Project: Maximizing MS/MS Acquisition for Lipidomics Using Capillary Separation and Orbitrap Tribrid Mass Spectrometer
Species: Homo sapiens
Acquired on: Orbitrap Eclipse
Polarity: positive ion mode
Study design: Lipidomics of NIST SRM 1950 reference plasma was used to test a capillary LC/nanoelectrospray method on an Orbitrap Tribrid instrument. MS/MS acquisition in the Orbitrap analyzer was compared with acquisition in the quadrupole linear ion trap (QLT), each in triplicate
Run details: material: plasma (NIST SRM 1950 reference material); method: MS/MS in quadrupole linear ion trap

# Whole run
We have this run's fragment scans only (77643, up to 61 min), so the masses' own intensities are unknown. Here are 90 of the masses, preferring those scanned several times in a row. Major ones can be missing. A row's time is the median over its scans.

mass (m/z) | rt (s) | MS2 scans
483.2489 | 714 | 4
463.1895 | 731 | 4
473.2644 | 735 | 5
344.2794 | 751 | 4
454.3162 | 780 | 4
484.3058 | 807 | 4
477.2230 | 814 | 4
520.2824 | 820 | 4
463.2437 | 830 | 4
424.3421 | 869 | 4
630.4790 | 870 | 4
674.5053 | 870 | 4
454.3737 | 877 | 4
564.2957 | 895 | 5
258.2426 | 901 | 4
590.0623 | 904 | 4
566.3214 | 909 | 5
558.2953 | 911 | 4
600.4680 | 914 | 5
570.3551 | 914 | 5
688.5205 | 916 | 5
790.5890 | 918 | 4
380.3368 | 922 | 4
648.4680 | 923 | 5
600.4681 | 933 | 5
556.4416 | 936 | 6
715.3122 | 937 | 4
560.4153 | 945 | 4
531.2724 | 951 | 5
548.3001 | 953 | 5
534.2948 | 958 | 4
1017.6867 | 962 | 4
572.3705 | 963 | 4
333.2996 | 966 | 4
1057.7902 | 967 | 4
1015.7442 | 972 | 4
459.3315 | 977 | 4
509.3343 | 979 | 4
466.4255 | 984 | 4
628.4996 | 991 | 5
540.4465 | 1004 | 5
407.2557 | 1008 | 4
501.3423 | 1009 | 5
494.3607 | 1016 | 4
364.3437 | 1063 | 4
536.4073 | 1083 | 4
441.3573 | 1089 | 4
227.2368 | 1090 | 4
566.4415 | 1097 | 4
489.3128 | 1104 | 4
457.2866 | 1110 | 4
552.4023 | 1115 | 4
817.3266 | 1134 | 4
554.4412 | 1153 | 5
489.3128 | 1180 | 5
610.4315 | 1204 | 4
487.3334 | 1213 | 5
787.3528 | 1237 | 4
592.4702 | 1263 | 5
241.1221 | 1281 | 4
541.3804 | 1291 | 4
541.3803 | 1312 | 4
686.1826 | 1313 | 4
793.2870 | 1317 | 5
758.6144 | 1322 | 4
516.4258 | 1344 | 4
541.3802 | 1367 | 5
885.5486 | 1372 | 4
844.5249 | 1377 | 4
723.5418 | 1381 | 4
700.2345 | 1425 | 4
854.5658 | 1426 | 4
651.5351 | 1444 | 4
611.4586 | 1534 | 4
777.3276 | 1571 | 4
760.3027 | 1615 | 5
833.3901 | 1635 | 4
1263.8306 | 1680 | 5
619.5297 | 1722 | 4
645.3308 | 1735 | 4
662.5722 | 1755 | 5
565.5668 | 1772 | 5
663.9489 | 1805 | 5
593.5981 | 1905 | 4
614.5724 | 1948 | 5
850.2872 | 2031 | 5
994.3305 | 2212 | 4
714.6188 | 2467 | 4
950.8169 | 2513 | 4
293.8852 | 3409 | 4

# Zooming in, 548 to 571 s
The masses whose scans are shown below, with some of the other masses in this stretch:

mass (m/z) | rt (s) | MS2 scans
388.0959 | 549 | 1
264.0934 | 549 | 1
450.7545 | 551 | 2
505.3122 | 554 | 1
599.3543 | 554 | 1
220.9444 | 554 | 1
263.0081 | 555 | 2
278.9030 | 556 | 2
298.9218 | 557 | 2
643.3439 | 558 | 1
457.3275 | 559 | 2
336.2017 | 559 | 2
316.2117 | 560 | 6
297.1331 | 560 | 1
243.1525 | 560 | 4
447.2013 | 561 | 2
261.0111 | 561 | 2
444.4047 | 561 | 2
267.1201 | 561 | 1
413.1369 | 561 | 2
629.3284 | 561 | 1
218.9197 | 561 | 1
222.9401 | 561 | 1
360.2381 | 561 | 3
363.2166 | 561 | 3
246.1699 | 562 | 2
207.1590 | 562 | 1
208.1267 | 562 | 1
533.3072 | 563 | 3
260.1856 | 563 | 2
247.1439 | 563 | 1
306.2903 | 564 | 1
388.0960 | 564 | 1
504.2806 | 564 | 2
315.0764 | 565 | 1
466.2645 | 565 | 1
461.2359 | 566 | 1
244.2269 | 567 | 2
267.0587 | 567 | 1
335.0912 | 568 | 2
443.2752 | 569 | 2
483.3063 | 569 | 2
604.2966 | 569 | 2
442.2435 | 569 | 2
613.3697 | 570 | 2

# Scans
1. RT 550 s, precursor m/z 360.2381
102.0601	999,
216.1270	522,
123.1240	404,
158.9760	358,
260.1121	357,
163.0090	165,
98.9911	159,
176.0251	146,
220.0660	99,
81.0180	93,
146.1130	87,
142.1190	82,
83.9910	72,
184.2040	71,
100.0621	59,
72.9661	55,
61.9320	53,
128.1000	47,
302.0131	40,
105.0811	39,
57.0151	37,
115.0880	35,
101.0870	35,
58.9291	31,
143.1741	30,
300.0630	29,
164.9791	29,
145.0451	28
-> Best ion formula, uncertain: C18H34NO6+. A better scan would help confirm this. Some main peaks are unassigned, so the spectrum may be mixed.

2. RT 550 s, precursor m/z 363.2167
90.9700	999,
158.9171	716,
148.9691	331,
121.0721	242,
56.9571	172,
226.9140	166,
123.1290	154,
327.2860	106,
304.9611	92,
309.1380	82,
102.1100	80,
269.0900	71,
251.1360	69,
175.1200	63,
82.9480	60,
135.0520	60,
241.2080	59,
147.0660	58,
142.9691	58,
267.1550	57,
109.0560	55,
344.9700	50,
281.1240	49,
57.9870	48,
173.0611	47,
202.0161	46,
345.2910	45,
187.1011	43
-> Best ion formula, uncertain: C21H31O5+. A better scan would help confirm this. Some main peaks are unassigned, so the spectrum may be mixed.

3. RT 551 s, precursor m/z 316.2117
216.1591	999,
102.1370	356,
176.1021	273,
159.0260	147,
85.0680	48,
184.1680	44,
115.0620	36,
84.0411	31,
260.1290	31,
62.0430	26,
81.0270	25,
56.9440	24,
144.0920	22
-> [M+H]+ of C16H29NO5; best candidate, uncertain: COC(=O)CCC(=O)OCCN1C(C)(C)CC(O)CC1(C)C. A better scan would help confirm this. Estimated probability 0.57.
Candidates for C16H29NO5 [M+H]+, with the chance of each:
- COC(=O)CCC(=O)OCCN1C(C)(C)CC(O)CC1(C)C: 57%
- C=C(CC(=O)OC)OOCCN1C(C)(C)CC(O)CC1(C)C: 5%
- COC(=O)CCC(=O)OCCN1C(C)(C)CCC(O)C1(C)C: 3%
- not listed: 35%

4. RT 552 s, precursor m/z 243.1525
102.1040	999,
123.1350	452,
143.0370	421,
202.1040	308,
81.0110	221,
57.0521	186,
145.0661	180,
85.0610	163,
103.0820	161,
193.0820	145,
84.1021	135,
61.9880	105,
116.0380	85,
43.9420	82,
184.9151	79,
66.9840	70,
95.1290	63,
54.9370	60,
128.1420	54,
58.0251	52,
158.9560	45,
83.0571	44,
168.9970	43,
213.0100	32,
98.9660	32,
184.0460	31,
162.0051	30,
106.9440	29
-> Best ion formula, uncertain: C12H23N2OS+. A better scan would help confirm this. Some main peaks are unassigned, so the spectrum may be mixed.

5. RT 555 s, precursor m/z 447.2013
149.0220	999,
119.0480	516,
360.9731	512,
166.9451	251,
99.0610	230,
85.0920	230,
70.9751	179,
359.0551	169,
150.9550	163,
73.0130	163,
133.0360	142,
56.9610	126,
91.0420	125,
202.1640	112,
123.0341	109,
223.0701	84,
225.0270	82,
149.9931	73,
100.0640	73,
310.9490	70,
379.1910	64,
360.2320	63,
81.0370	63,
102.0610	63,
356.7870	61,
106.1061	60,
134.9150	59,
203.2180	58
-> Best ion formula, uncertain: C24H31O8+. Some main peaks are unassigned, so the spectrum may be mixed.

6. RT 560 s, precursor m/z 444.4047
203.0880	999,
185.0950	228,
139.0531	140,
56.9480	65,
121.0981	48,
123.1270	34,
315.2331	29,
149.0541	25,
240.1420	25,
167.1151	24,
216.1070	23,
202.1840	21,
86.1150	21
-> Best ion formula, uncertain: C26H54NO4+. Another ion of the same compound would help confirm this. Some main peaks are unassigned, so the spectrum may be mixed.

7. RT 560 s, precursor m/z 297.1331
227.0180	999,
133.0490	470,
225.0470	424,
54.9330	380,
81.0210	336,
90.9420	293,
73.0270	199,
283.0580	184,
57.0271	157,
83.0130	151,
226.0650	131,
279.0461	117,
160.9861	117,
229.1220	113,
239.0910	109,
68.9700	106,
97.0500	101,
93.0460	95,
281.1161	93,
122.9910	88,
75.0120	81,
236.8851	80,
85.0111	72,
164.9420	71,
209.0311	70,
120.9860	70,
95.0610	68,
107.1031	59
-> No formula scored well. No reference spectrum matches.

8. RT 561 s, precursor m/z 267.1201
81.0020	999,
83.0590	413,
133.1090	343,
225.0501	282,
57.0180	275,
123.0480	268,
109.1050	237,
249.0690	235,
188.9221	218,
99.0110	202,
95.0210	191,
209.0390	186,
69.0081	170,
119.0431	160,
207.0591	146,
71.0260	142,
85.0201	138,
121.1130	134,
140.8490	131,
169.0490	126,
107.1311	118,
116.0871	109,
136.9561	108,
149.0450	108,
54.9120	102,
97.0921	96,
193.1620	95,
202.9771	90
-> No formula scored well. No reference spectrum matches.

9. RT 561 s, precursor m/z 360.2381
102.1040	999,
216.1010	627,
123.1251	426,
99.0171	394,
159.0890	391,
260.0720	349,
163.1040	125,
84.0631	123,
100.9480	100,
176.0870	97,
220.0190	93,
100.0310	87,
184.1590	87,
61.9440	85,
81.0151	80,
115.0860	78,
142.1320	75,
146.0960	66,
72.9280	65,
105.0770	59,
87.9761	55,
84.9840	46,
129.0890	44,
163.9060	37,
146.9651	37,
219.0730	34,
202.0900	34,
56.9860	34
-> Best ion formula, uncertain: C18H34NO6+. A better scan would help confirm this.

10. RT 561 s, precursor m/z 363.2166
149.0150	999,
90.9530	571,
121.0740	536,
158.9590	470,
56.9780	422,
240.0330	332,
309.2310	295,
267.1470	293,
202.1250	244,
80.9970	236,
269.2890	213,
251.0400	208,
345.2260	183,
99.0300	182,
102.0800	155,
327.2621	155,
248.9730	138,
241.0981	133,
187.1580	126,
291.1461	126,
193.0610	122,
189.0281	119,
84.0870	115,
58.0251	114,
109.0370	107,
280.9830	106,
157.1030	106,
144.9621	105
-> Best ion formula, uncertain: C21H31O5+. A better scan would help confirm this. Some main peaks are unassigned, so the spectrum may be mixed.

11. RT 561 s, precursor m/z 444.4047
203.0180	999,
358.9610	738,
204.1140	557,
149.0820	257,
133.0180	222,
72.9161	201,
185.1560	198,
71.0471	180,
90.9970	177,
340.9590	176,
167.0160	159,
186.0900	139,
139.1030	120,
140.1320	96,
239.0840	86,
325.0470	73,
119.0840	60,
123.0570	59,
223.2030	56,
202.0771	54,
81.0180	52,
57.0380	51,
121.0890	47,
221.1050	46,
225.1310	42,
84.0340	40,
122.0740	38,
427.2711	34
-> Best ion formula, uncertain: C26H54NO4+. Some main peaks are unassigned, so the spectrum may be mixed.

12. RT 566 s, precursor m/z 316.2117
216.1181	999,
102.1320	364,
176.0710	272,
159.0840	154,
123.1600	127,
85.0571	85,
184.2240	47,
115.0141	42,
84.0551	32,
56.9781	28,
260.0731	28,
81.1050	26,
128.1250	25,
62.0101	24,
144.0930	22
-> The ion is C16H30NO5+. A better scan would help confirm this. Some main peaks are unassigned, so the spectrum may be mixed.

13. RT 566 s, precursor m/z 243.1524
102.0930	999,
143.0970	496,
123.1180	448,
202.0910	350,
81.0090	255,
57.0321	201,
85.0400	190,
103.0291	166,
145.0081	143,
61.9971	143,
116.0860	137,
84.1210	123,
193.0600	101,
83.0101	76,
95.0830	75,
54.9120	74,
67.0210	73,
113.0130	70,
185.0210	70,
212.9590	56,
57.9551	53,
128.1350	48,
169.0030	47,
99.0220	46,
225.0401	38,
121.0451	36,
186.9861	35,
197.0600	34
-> Best ion formula, uncertain: C12H23N2OS+. A better scan would help confirm this. Some main peaks are unassigned, so the spectrum may be mixed.

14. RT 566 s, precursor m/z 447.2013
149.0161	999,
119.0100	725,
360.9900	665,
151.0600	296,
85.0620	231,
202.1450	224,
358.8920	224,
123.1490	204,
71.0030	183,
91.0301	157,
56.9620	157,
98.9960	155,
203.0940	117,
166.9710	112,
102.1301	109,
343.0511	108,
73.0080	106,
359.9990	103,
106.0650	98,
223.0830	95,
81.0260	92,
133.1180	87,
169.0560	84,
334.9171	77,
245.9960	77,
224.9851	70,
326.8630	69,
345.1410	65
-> Best ion formula, uncertain: C24H31O8+. A better scan would help confirm this. Some main peaks are unassigned, so the spectrum may be mixed.

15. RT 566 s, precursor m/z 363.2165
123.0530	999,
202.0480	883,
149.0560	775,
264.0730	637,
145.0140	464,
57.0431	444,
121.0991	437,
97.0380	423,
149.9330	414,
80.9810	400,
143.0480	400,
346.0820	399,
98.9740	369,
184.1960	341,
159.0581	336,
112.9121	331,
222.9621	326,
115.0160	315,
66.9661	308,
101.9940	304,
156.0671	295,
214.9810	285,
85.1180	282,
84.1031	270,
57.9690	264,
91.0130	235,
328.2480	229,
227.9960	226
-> Best ion formula, uncertain: C21H31O5+. A better scan would help confirm this. Some main peaks are unassigned, so the spectrum may be mixed.

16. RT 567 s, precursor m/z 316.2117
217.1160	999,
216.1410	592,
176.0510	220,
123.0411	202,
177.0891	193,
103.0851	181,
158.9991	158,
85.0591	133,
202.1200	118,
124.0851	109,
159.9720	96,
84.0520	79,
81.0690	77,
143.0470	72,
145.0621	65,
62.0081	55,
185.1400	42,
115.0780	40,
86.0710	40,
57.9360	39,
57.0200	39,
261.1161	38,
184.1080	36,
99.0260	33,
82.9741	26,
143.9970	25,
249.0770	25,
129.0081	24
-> Best ion formula, uncertain: C16H30NO5+. Some main peaks are unassigned, so the spectrum may be mixed.

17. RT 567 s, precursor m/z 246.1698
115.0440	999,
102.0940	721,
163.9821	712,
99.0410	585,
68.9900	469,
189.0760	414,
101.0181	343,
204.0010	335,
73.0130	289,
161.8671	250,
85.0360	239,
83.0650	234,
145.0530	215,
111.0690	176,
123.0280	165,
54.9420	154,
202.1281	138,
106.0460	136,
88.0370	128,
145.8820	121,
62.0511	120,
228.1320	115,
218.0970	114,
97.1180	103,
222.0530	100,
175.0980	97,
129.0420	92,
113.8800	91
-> Best ion formula, uncertain: C12H24NO4+. A better scan would help confirm this. Some main peaks are unassigned, so the spectrum may be mixed.

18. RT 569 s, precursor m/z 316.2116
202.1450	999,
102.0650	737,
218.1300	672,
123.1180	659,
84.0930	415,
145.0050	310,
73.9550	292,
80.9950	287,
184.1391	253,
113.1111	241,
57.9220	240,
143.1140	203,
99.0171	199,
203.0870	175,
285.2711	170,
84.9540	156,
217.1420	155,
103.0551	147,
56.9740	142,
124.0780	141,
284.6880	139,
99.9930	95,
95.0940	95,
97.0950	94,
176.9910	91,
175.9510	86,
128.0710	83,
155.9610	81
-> Best ion formula, uncertain: C16H30NO5+. A better scan would help confirm this. Some main peaks are unassigned, so the spectrum may be mixed.

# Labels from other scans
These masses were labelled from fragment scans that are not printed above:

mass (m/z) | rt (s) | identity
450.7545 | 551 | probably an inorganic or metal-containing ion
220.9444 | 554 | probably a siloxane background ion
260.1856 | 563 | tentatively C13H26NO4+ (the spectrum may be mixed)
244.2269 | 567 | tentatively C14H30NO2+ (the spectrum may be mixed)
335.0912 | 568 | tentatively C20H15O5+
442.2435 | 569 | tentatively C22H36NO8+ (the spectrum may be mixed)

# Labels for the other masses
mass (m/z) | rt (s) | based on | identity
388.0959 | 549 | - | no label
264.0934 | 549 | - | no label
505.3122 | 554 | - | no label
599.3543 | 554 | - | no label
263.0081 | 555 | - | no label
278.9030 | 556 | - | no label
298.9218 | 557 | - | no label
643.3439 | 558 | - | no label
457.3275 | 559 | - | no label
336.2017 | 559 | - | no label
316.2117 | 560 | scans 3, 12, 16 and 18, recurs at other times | tentatively COC(=O)CCC(=O)OCCN1C(C)(C)CC(O)CC1(C)C, C16H29NO5 [M+H]+, usually a lab contaminant (perhaps background, or a peak's tail)
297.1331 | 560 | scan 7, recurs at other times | no label (perhaps background, or a peak's tail)
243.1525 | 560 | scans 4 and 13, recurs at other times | tentatively C12H23N2OS+ (the spectrum may be mixed) (perhaps background, or a peak's tail)
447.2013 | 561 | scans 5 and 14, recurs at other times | tentatively C24H31O8+ (the spectrum may be mixed) (perhaps background, or a peak's tail)
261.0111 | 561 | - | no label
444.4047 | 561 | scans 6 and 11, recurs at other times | tentatively C26H54NO4+ (the spectrum may be mixed) (perhaps background, or a peak's tail)
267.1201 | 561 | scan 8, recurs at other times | no label (perhaps background, or a peak's tail)
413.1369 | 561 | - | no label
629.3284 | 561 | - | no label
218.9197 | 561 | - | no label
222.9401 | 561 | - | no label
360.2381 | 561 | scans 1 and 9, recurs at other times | tentatively C18H34NO6+ (the spectrum may be mixed) (perhaps background, or a peak's tail)
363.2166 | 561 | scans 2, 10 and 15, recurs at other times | tentatively C21H31O5+ (the spectrum may be mixed) (perhaps background, or a peak's tail)
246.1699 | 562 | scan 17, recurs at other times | tentatively C12H24NO4+ (the spectrum may be mixed) (perhaps background, or a peak's tail)
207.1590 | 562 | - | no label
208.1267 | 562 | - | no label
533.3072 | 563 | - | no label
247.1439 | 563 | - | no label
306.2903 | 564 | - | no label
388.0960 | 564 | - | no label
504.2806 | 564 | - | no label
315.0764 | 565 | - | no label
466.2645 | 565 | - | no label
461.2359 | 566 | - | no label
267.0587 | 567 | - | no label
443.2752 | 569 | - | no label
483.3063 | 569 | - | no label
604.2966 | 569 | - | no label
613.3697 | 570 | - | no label